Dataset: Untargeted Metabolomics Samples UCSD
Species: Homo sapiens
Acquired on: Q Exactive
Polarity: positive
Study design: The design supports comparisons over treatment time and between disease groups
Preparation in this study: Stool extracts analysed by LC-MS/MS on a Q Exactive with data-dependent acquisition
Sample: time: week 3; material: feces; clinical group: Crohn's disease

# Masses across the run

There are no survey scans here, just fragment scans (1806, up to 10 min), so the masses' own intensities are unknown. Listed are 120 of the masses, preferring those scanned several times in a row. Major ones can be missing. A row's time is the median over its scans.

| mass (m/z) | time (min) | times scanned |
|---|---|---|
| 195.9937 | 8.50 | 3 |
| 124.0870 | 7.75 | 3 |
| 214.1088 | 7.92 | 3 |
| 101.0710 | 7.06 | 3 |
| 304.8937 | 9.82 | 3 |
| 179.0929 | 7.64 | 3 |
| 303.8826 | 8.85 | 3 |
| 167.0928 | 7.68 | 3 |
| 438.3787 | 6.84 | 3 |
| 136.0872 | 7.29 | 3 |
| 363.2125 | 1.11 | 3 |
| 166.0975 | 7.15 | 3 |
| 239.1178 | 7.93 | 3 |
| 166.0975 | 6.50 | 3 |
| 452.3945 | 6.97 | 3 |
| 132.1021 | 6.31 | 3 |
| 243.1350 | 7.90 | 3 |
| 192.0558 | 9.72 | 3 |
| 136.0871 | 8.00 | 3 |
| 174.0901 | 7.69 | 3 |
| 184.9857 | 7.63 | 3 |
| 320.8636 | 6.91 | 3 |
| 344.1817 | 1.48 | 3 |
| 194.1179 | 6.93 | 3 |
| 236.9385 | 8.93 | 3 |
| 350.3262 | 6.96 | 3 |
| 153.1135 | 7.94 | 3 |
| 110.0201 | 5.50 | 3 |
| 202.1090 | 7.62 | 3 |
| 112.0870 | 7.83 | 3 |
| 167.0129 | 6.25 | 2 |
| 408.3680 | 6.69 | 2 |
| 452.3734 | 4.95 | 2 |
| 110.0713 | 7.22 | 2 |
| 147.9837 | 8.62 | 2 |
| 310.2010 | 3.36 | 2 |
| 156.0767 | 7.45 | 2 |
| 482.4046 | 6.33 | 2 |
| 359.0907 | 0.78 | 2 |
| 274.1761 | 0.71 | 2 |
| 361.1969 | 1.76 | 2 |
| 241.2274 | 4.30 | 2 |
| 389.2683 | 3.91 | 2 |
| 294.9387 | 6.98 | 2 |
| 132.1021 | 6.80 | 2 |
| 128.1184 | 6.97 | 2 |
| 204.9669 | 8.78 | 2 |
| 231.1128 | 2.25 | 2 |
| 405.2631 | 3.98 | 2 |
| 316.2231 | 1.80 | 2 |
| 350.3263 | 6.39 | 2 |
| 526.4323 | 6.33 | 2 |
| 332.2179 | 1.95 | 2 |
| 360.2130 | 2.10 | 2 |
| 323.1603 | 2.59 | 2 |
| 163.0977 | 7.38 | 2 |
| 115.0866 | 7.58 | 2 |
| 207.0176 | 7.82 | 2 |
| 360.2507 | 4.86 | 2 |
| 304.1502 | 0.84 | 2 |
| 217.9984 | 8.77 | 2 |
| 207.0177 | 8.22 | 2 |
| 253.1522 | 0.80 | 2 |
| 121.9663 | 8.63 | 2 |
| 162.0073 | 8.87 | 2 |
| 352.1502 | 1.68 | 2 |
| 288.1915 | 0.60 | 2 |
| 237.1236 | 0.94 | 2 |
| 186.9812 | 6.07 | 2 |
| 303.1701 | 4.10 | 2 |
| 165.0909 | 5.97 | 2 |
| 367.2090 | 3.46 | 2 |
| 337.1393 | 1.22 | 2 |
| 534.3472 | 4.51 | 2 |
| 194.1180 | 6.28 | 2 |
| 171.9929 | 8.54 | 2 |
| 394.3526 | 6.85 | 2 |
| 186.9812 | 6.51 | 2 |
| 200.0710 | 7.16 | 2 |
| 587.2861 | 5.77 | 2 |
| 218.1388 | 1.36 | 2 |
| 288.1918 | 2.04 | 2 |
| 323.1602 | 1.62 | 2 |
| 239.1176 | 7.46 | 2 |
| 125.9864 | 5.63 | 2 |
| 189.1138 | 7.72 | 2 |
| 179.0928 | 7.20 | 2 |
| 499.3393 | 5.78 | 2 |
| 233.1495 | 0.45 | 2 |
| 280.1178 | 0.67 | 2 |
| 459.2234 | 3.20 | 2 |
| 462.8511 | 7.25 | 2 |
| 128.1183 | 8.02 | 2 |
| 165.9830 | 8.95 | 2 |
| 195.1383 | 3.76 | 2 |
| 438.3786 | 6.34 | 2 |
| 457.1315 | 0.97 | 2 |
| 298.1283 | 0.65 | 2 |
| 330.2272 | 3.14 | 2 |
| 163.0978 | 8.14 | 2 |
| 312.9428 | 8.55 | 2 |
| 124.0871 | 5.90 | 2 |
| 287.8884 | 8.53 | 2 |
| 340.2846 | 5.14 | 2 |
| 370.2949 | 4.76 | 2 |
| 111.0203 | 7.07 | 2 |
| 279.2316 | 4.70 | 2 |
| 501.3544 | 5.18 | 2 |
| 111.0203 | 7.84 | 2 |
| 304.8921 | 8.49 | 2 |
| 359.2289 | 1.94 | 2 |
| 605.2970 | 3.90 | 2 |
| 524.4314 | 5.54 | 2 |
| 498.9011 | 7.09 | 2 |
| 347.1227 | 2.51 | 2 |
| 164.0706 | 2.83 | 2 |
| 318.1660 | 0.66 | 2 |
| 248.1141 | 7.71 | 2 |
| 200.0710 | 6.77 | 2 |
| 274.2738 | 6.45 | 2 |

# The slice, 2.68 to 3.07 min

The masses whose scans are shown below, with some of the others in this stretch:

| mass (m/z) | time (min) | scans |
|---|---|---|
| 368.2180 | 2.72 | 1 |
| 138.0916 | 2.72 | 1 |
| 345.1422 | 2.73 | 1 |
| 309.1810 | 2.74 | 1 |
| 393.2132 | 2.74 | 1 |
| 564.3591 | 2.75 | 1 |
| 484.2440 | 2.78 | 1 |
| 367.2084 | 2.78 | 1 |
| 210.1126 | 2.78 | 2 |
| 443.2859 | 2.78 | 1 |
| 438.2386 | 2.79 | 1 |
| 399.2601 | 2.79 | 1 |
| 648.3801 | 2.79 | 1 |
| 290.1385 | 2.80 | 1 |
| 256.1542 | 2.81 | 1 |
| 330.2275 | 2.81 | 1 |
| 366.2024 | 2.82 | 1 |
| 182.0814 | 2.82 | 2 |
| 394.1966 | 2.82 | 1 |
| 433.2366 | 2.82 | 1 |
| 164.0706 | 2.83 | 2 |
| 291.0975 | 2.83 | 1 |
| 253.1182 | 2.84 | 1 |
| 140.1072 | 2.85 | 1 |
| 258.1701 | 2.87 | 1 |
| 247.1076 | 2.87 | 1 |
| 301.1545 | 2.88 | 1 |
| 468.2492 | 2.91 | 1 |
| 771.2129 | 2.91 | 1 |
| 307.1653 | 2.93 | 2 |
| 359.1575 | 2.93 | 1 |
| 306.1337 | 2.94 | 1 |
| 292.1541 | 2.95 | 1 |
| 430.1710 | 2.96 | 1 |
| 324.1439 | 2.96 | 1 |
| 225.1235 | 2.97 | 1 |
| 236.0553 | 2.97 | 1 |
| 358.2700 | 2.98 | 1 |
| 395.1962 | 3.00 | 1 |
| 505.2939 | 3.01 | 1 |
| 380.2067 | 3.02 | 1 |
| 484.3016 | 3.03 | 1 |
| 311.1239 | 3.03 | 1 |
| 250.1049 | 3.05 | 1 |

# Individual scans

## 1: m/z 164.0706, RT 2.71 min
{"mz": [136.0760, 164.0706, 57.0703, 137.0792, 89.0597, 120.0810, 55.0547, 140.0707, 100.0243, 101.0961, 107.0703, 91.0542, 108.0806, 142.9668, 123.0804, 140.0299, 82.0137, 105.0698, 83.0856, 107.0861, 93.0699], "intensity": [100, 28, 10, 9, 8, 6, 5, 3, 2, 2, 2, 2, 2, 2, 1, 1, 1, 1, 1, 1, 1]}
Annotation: Composition C9H10NO2+; not identified further.
Assigned peaks:
55.0547 C4H7+ loss of C5H3NO2
120.0810 C8H10N+ loss of CO2
136.0760 C8H10NO+ loss of CO
164.0706 precursor

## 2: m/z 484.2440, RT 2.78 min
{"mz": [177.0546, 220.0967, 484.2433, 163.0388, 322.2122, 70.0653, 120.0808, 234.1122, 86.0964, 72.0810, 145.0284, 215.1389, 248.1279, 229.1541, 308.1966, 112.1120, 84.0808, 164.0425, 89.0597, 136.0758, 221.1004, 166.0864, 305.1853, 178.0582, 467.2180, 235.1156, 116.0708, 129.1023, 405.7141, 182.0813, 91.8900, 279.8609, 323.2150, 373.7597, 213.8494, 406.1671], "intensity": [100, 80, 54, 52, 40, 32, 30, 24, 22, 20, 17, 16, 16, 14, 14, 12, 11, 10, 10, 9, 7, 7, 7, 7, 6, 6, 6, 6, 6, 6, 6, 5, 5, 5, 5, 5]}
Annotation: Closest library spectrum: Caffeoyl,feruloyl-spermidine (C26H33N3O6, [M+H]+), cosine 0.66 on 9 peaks; too weak to name it. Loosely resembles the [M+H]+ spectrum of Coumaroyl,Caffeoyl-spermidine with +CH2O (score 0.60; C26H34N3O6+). Candidate ion formulas, none certain: C26H34N3O6+, score 0.83. The first would be C26H33N3O6 as [M+H]+. Under C26H34N3O6+: assigned product ions: 467.2180 C26H31N2O6+, 322.2122 C17H28N3O3+, 308.1966 C16H26N3O3+, 305.1853 C17H25N2O3+, 248.1279 C14H18NO3+, 234.1122 C13H16NO3+, 229.1541 C11H21N2O3+, 220.0967 C12H14NO3+, 215.1389 C10H19N2O3+, 182.0813 C9H12NO3+, 177.0546 C10H9O3+, 166.0864 C9H12NO2+, 163.0388 C9H7O3+, 145.0284 C9H5O2+, 136.0758 C8H10NO+, 129.1023 C6H13N2O+, 120.0808 C8H10N+, 116.0708 C5H10NO2+, 112.1120 C7H14N+, 86.0964 C5H12N+, 84.0808 C5H10N+, 72.0810 C4H10N+, 70.0653 C4H8N+.

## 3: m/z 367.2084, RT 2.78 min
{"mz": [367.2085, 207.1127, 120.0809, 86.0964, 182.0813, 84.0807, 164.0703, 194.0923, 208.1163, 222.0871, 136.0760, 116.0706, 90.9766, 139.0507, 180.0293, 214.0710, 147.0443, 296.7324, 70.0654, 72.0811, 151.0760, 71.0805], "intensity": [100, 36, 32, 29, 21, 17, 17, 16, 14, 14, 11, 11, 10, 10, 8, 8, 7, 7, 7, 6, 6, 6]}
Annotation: Candidate ion formulas, none certain: C16H27N6O4+, score 0.16. By mass alone: 139.0507 C6H7N2O2+, 136.0760 C8H10NO+, 120.0809 C8H10N+, 116.0706 C5H10NO2+, 86.0964 C5H12N+, 84.0807 C5H10N+, 72.0811 C4H10N+, 70.0654 C4H8N+.

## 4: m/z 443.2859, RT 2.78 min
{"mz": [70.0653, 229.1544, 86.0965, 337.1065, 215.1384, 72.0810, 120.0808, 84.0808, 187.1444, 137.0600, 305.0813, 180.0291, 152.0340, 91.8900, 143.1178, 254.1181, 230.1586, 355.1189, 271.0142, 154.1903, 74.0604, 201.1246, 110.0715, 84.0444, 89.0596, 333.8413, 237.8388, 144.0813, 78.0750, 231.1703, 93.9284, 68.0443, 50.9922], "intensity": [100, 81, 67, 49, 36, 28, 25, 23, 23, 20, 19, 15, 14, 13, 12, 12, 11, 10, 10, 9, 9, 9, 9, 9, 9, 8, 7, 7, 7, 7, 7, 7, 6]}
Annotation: Likely formula C21H38N4O6 ([M+H]+, ion C21H39N4O6+).
Assigned peaks:
70.0653 C4H8N+
72.0810 C4H10N+
74.0604 C3H8NO+
84.0444 C4H6NO+
84.0808 C5H10N+
86.0965 C5H12N+
110.0715 C5H8N3+
120.0808 C8H10N+
137.0600 C8H9O2+
143.1178 C7H15N2O+
144.0813 C10H10N+
152.0340 C7H6NO3+
180.0291 C8H6NO4+
187.1444 C9H19N2O2+
215.1384 C10H19N2O3+
229.1544 C11H21N2O3+
231.1703 C11H23N2O3+

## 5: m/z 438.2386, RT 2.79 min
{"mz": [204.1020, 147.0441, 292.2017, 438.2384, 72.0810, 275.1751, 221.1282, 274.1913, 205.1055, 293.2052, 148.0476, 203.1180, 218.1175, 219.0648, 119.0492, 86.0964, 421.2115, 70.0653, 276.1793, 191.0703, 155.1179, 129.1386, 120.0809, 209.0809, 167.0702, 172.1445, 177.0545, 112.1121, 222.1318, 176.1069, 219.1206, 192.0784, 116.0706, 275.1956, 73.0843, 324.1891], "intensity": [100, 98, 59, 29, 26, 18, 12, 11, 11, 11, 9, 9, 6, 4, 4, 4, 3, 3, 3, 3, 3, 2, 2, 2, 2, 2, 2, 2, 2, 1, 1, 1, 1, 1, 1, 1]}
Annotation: [M+H]+ of C25H31N3O4. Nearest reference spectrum Dicoumaroyl Spermidine, c1cc(C=CC(=O)NCCCCNCCCNC(=O)C=Cc2ccc(O)cc2)ccc1O; the fit is partial, so an isomer is as likely.
Assigned peaks:
72.0810 C4H10N+
119.0492 C8H7O+
129.1386 C7H17N2+
147.0441 C9H7O2+
172.1445 C8H18N3O+
203.1180 C12H15N2O+
204.1020 C12H14NO2+
221.1282 C12H17N2O2+
274.1913 C16H24N3O+ loss of C9H8O3
275.1751 C16H23N2O2+ loss of C9H9NO2
292.2017 C16H26N3O2+ loss of C9H6O2
421.2115 C25H29N2O4+ loss of NH3
438.2384 precursor

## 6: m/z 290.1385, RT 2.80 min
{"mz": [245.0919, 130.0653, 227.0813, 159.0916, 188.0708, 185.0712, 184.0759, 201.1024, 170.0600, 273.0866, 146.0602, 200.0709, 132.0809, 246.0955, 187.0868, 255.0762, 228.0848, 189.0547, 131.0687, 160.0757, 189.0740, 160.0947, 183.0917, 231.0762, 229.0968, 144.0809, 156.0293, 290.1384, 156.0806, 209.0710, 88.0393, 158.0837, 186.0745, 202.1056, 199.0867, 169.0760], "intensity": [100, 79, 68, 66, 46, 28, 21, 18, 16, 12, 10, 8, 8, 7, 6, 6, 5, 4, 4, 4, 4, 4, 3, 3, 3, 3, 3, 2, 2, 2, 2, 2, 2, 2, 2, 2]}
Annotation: By mass alone: 159.0916 C10H11N2+, 132.0809 C9H10N+, 130.0653 C9H8N+.

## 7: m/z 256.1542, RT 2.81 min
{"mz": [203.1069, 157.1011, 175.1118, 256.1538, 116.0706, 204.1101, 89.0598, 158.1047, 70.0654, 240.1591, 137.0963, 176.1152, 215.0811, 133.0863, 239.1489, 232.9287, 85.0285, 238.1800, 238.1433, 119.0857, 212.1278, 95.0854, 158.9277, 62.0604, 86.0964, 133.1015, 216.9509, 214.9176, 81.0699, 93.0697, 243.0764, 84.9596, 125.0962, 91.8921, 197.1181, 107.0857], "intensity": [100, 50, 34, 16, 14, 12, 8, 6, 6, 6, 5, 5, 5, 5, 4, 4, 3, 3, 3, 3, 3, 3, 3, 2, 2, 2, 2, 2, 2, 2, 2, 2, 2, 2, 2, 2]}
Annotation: Likely formula C13H18O4 ([M+NH4]+, ion C13H22NO4+).
Assigned peaks:
89.0598 C4H9O2+ loss of C9H13NO2
133.0863 C6H13O3+ loss of C7H9NO
137.0963 C9H13O+ loss of C4H9NO3
157.1011 C12H13+
175.1118 C12H15O+
203.1069 C13H15O2+ loss of 2 H2O + NH3
256.1538 precursor

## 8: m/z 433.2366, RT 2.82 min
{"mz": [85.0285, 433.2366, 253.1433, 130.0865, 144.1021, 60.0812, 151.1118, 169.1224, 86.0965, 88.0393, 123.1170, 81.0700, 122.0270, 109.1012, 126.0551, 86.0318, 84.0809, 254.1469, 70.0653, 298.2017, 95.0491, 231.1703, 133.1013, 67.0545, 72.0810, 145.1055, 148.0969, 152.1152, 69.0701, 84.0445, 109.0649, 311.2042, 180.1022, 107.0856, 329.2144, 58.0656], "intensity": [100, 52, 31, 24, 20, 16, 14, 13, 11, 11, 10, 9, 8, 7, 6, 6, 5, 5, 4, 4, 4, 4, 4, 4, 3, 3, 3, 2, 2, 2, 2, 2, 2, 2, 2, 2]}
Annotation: Likely formula C20H36N2O6S ([M+H]+, ion C20H37N2O6S+).
Assigned peaks:
60.0812 C3H10N+
70.0653 C4H8N+
81.0700 C6H9+
84.0809 C5H10N+
85.0285 C4H5O2+
86.0965 C5H12N+
88.0393 C3H6NO2+
109.1012 C8H13+
122.0270 C3H8NO2S+
123.1170 C9H15+
126.0551 C6H8NO2+
130.0865 C6H12NO2+
144.1021 C7H14NO2+
151.1118 C10H15O+
169.1224 C10H17O2+
253.1433 C14H21O4+ loss of C6H16N2O2S
298.2017 C16H28NO4+ loss of C4H9NO2S
433.2366 precursor
Possible structures for C20H36N2O6S [M+H]+ (probability):
CCCCCC=CC(CC(=O)OC(CC(=O)[O-])C[N+](C)(C)C)SCC(N)C(=O)O (in silico) 14%
CCCCCC=CC(CC(=O)OC(CCC(=O)[O-])[N+](C)(C)C)SCC(N)C(=O)O (in silico) 3%
other 83%

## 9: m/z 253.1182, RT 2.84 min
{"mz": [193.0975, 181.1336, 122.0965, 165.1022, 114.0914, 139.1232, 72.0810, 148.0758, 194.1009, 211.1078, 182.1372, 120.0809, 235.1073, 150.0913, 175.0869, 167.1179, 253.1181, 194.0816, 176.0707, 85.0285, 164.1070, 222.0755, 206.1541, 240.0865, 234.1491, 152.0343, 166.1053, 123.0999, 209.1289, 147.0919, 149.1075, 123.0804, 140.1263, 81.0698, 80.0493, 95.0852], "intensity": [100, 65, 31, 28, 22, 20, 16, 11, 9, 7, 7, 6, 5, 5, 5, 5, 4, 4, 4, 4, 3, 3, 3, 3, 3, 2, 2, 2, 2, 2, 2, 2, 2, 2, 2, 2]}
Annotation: Likely formula C12H16N2O4 ([M+H]+, ion C12H17N2O4+).
Assigned peaks:
72.0810 C4H10N+ loss of C8H7NO4
114.0914 C6H12NO+ loss of C6H5NO3
120.0809 C8H10N+ loss of C4H7NO4
122.0965 C8H12N+ loss of C4H5NO4
139.1232 C8H15N2+ loss of C4H2O4
148.0758 C9H10NO+ loss of C3H7NO3
150.0913 C9H12NO+ loss of C3H5NO3
165.1022 C9H13N2O+ loss of C3H4O3
167.1179 C9H15N2O+ loss of C3H2O3
175.0869 C10H11N2O+ loss of C2H6O3
181.1336 C10H17N2O+ loss of C2O3
193.0975 C10H13N2O2+ loss of C2H4O2
194.0816 C10H12NO3+ loss of C2H5NO
211.1078 C10H15N2O3+ loss of C2H2O
235.1073 C12H15N2O3+ loss of H2O
253.1181 precursor
Possible structures for C12H16N2O4 [M+H]+ (probability):
CC(=O)NCCCCn1c(C=O)ccc1C(=O)O (in silico) 22%
other 78%

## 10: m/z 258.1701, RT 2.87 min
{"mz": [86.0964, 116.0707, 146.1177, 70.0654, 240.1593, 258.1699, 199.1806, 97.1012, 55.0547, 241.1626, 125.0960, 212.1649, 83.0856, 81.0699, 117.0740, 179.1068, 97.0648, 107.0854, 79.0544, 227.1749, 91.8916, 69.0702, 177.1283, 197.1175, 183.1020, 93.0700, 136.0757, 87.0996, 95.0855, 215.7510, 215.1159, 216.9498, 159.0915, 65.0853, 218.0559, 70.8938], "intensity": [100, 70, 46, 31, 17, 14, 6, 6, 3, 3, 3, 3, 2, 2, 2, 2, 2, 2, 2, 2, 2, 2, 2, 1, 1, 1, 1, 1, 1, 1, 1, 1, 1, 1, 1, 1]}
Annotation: Likely formula C13H23NO4 ([M+H]+, ion C13H24NO4+). Class: Carboxylic acids and derivatives.
Assigned peaks:
70.0654 C4H8N+ loss of C9H16O4
86.0964 C5H12N+ loss of C8H12O4
97.1012 C7H13+ loss of C6H11NO4
116.0707 C5H10NO2+ loss of C8H14O2
146.1177 C7H16NO2+ loss of C6H8O2
240.1593 C13H22NO3+ loss of H2O
258.1699 precursor
Possible structures for C13H23NO4 [M+H]+ (probability):
CCCCCC(O)CC(=O)N1CCCC1C(=O)O (in silico) 15%
other 85%

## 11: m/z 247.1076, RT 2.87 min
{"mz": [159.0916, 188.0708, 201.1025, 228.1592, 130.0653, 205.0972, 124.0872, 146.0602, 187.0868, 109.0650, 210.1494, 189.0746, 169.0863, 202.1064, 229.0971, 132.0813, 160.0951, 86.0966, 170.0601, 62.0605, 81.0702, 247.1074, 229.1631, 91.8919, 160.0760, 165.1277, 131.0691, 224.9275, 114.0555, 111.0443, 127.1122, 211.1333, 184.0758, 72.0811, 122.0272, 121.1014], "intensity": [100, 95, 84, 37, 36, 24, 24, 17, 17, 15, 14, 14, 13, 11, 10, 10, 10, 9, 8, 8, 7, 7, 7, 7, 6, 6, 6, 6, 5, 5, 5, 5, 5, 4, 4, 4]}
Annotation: C13H14N2O3, [M+H]+: N-Acetyltryptophan or an isomer (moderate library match). CC(=O)NC(Cc1c[nH]c2ccccc12)C(=O)O.
Assigned peaks:
130.0653 C9H8N+ loss of C4H7NO3
132.0813 C9H10N+ loss of C4H5NO3
146.0602 C9H8NO+ loss of C4H7NO2
159.0916 C10H11N2+ loss of C3H4O3
160.0760 C10H10NO+ loss of C3H5NO2
170.0601 C11H8NO+ loss of C2H7NO2
184.0758 C12H10NO+ loss of CH5NO2
187.0868 C11H11N2O+ loss of C2H4O2
188.0708 C11H10NO2+ loss of C2H5NO
201.1025 C12H13N2O+ loss of CH2O2
205.0972 C11H13N2O2+ loss of C2H2O
229.0971 C13H13N2O2+ loss of H2O
247.1074 precursor

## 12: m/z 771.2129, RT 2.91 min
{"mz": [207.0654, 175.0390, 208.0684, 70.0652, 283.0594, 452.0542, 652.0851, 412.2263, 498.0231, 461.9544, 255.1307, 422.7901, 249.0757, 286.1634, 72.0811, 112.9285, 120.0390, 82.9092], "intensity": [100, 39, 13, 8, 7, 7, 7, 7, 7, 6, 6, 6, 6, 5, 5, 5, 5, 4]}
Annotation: Best ion formula, uncertain: C37H39O18+. This spectrum alone may not be enough to confirm it.
Assigned peaks:
175.0390 C10H7O3+
207.0654 C11H11O4+
249.0757 C13H13O5+
283.0594 C16H11O5+

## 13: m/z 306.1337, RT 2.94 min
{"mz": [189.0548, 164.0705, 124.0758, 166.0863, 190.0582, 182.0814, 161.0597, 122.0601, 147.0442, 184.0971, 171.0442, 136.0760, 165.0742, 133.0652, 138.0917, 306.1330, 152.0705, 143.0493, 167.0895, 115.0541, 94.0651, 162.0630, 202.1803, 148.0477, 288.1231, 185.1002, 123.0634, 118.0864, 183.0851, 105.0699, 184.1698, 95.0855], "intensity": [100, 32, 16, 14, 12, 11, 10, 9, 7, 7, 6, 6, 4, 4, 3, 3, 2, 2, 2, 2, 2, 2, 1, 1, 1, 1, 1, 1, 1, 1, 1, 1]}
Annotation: Likely formula C16H19NO5 ([M+H]+, ion C16H20NO5+).
Assigned peaks:
122.0601 C7H8NO+ loss of C9H12O4
124.0758 C7H10NO+ loss of C9H10O4
136.0760 C8H10NO+ loss of C8H10O4
147.0442 C9H7O2+ loss of C7H13NO3
161.0597 C10H9O2+ loss of C6H11NO3
164.0705 C9H10NO2+ loss of C7H10O3
166.0863 C9H12NO2+ loss of C7H8O3
171.0442 C11H7O2+ loss of C5H13NO3
182.0814 C9H12NO3+ loss of C7H8O2
184.0971 C9H14NO3+ loss of C7H6O2
189.0548 C11H9O3+ loss of C5H11NO2
306.1330 precursor
Possible structures for C16H19NO5 [M+H]+ (probability):
CC(C)C(NC(=O)C=CC=Cc1ccc(O)c(O)c1)C(=O)O (in silico) 15%
CC(C)C(NC(=O)C=CC=Cc1cc(O)cc(O)c1)C(=O)O (in silico) 6%
other 79%

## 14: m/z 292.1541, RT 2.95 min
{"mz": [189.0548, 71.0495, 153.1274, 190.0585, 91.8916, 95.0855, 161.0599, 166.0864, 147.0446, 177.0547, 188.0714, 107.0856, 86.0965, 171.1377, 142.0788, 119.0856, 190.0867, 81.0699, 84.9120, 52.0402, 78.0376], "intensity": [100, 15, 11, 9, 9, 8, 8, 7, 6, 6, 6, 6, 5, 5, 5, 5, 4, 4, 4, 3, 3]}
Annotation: Composition C16H22NO4+; not identified further.
Assigned peaks:
71.0495 C4H7O+
86.0965 C5H12N+
95.0855 C7H11+ loss of C9H11NO4
107.0856 C8H11+ loss of C8H11NO4
119.0856 C9H11+ loss of C7H11NO4
147.0446 C9H7O2+ loss of C7H15NO2
153.1274 C10H17O+ loss of C6H5NO3
161.0599 C10H9O2+ loss of C6H13NO2
166.0864 C9H12NO2+ loss of C7H10O2
171.1377 C10H19O2+ loss of C6H3NO2
177.0547 C10H9O3+ loss of C6H13NO
188.0714 C11H10NO2+ loss of C5H12O2
189.0548 C11H9O3+ loss of C5H13NO
190.0867 C11H12NO2+ loss of C5H10O2

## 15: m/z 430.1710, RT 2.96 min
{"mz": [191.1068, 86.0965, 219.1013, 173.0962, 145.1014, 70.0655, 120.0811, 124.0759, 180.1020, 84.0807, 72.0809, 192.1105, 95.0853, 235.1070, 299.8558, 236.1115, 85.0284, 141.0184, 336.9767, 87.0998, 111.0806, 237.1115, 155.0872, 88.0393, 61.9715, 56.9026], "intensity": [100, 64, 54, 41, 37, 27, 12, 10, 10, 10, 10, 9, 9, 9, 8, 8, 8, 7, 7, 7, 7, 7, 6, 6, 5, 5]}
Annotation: Candidate ion formulas, none certain: C19H28NO10+, score 0.72. Under C19H28NO10+: assigned product ions: 237.1115 C13H17O4+, 219.1013 C13H15O3+, 191.1068 C12H15O2+, 180.1020 C10H14NO2+, 173.0962 C12H13O+, 145.1014 C11H13+, 141.0184 C6H5O4+, 111.0806 C7H11O+, 95.0853 C7H11+, 85.0284 C4H5O2+.

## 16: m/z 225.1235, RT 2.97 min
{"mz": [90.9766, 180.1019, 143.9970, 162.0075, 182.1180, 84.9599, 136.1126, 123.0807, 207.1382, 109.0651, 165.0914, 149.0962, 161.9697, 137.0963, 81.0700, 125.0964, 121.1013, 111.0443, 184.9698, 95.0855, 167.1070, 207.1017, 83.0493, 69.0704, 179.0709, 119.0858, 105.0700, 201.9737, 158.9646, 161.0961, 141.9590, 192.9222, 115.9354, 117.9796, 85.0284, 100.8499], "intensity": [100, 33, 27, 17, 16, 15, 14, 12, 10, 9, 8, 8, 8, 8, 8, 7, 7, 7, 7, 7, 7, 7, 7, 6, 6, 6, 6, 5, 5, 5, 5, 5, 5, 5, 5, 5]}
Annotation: Composition C11H17N2O3+; not identified further. This scan alone may not settle the call. Much of the strong signal is not assigned to this ion.

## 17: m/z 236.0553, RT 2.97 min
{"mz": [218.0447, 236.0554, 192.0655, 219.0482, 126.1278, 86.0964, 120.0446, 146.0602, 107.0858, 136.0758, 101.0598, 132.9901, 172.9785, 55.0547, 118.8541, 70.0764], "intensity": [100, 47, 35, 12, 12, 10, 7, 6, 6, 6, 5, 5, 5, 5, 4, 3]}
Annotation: Likely formula C11H9NO5 ([M+H]+, ion C11H10NO5+).
Assigned peaks:
120.0446 C7H6NO+ loss of C4H4O4
136.0758 C8H10NO+ loss of C3O4
146.0602 C9H8NO+ loss of C2H2O4
192.0655 C10H10NO3+ loss of CO2
218.0447 C11H8NO4+ loss of H2O
236.0554 precursor

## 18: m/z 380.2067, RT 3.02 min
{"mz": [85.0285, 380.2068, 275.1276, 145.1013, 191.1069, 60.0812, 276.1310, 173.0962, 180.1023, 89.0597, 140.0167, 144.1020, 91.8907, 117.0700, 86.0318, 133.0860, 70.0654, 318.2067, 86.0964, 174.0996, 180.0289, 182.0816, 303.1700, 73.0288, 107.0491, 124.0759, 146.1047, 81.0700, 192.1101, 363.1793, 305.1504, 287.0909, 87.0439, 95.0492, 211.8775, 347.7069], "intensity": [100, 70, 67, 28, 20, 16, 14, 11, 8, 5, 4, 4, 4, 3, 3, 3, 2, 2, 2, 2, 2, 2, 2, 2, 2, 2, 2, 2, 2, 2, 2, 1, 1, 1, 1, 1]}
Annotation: Composition C20H30NO6+; not identified further. Class: Fatty Acyls.
Assigned peaks:
60.0812 C3H10N+
85.0285 C4H5O2+
89.0597 C4H9O2+
145.1013 C11H13+
173.0962 C12H13O+
180.1023 C10H14NO2+
191.1069 C12H15O2+ loss of C8H15NO4
275.1276 C16H19O4+ loss of C4H11NO2
380.2068 precursor

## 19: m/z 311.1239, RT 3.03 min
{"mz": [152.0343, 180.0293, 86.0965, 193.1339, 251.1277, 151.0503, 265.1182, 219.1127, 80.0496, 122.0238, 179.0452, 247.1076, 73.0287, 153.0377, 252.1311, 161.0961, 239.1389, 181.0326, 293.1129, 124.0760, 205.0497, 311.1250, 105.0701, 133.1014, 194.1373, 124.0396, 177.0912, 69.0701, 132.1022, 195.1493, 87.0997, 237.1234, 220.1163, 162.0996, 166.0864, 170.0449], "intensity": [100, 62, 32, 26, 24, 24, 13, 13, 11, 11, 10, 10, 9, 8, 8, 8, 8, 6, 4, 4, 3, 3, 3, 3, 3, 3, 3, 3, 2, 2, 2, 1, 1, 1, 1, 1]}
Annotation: Likely formula C14H18N2O6 ([M+H]+, ion C14H19N2O6+).
Assigned peaks:
73.0287 C3H5O2+
80.0496 C5H6N+
86.0965 C5H12N+
122.0238 C6H4NO2+ loss of C8H15NO4
151.0503 C7H7N2O2+ loss of C7H12O4
152.0343 C7H6NO3+ loss of C7H13NO3
161.0961 C11H13O+ loss of C3H6N2O5
179.0452 C8H7N2O3+ loss of C6H12O3
180.0293 C8H6NO4+ loss of C6H13NO2
193.1339 C11H17N2O+ loss of C3H2O5
219.1127 C12H15N2O2+ loss of C2H4O4
239.1389 C12H19N2O3+ loss of C2O3
247.1076 C13H15N2O3+ loss of CH2O2 + H2O
265.1182 C13H17N2O4+ loss of CH2O2
293.1129 C14H17N2O5+ loss of H2O
311.1250 precursor

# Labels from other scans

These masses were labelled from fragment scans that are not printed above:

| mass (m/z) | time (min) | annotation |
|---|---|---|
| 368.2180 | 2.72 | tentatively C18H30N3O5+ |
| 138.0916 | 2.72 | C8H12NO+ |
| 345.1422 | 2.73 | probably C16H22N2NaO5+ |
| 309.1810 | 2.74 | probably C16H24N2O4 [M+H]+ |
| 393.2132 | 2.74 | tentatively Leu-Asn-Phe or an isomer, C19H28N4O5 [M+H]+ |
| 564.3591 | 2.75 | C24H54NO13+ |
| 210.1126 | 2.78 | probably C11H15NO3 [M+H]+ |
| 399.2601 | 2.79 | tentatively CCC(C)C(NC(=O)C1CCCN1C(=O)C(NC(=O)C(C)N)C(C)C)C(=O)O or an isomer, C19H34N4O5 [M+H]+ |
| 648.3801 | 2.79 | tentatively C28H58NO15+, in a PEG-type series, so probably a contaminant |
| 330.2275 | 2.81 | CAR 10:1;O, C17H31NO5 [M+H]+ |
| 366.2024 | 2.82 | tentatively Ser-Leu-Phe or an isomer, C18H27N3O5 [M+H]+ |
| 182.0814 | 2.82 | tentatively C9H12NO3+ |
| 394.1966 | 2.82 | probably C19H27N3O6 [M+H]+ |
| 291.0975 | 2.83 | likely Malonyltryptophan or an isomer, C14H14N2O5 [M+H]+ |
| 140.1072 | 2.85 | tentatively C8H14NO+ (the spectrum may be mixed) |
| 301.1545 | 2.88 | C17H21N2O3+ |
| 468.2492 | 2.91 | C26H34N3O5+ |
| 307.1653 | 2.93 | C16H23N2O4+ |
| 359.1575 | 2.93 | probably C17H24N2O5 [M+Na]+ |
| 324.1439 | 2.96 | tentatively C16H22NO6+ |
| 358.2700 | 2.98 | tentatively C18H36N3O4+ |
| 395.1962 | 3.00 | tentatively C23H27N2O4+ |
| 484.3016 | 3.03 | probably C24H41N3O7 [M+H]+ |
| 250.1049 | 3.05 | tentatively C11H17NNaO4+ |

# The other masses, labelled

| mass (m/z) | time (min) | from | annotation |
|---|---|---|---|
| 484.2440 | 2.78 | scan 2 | no label |
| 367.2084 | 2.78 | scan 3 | no label |
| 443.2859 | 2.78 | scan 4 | probably C21H38N4O6 [M+H]+ |
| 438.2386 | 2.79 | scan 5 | tentatively Dicoumaroyl Spermidine or an isomer, C25H31N3O4 [M+H]+ |
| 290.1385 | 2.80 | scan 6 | no label |
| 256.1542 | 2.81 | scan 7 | probably C13H18O4 [M+NH4]+ |
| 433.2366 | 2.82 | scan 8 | probably C20H36N2O6S [M+H]+ |
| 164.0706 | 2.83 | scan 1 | C9H10NO2+ |
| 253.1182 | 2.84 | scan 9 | probably C12H16N2O4 [M+H]+ |
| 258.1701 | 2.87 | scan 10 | probably C13H23NO4 [M+H]+ |
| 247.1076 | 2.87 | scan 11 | tentatively N-Acetyltryptophan or an isomer, C13H14N2O3 [M+H]+ |
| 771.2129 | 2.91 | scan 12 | tentatively C37H39O18+ |
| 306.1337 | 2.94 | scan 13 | probably C16H19NO5 [M+H]+ |
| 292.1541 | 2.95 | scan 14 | C16H22NO4+ |
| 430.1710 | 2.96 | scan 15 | no label |
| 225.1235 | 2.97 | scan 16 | probably C11H17N2O3+ (the spectrum may be mixed) |
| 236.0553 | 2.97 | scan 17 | probably C11H9NO5 [M+H]+ |
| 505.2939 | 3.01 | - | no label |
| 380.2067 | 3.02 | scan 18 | C20H30NO6+ |
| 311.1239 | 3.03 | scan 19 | probably C14H18N2O6 [M+H]+ |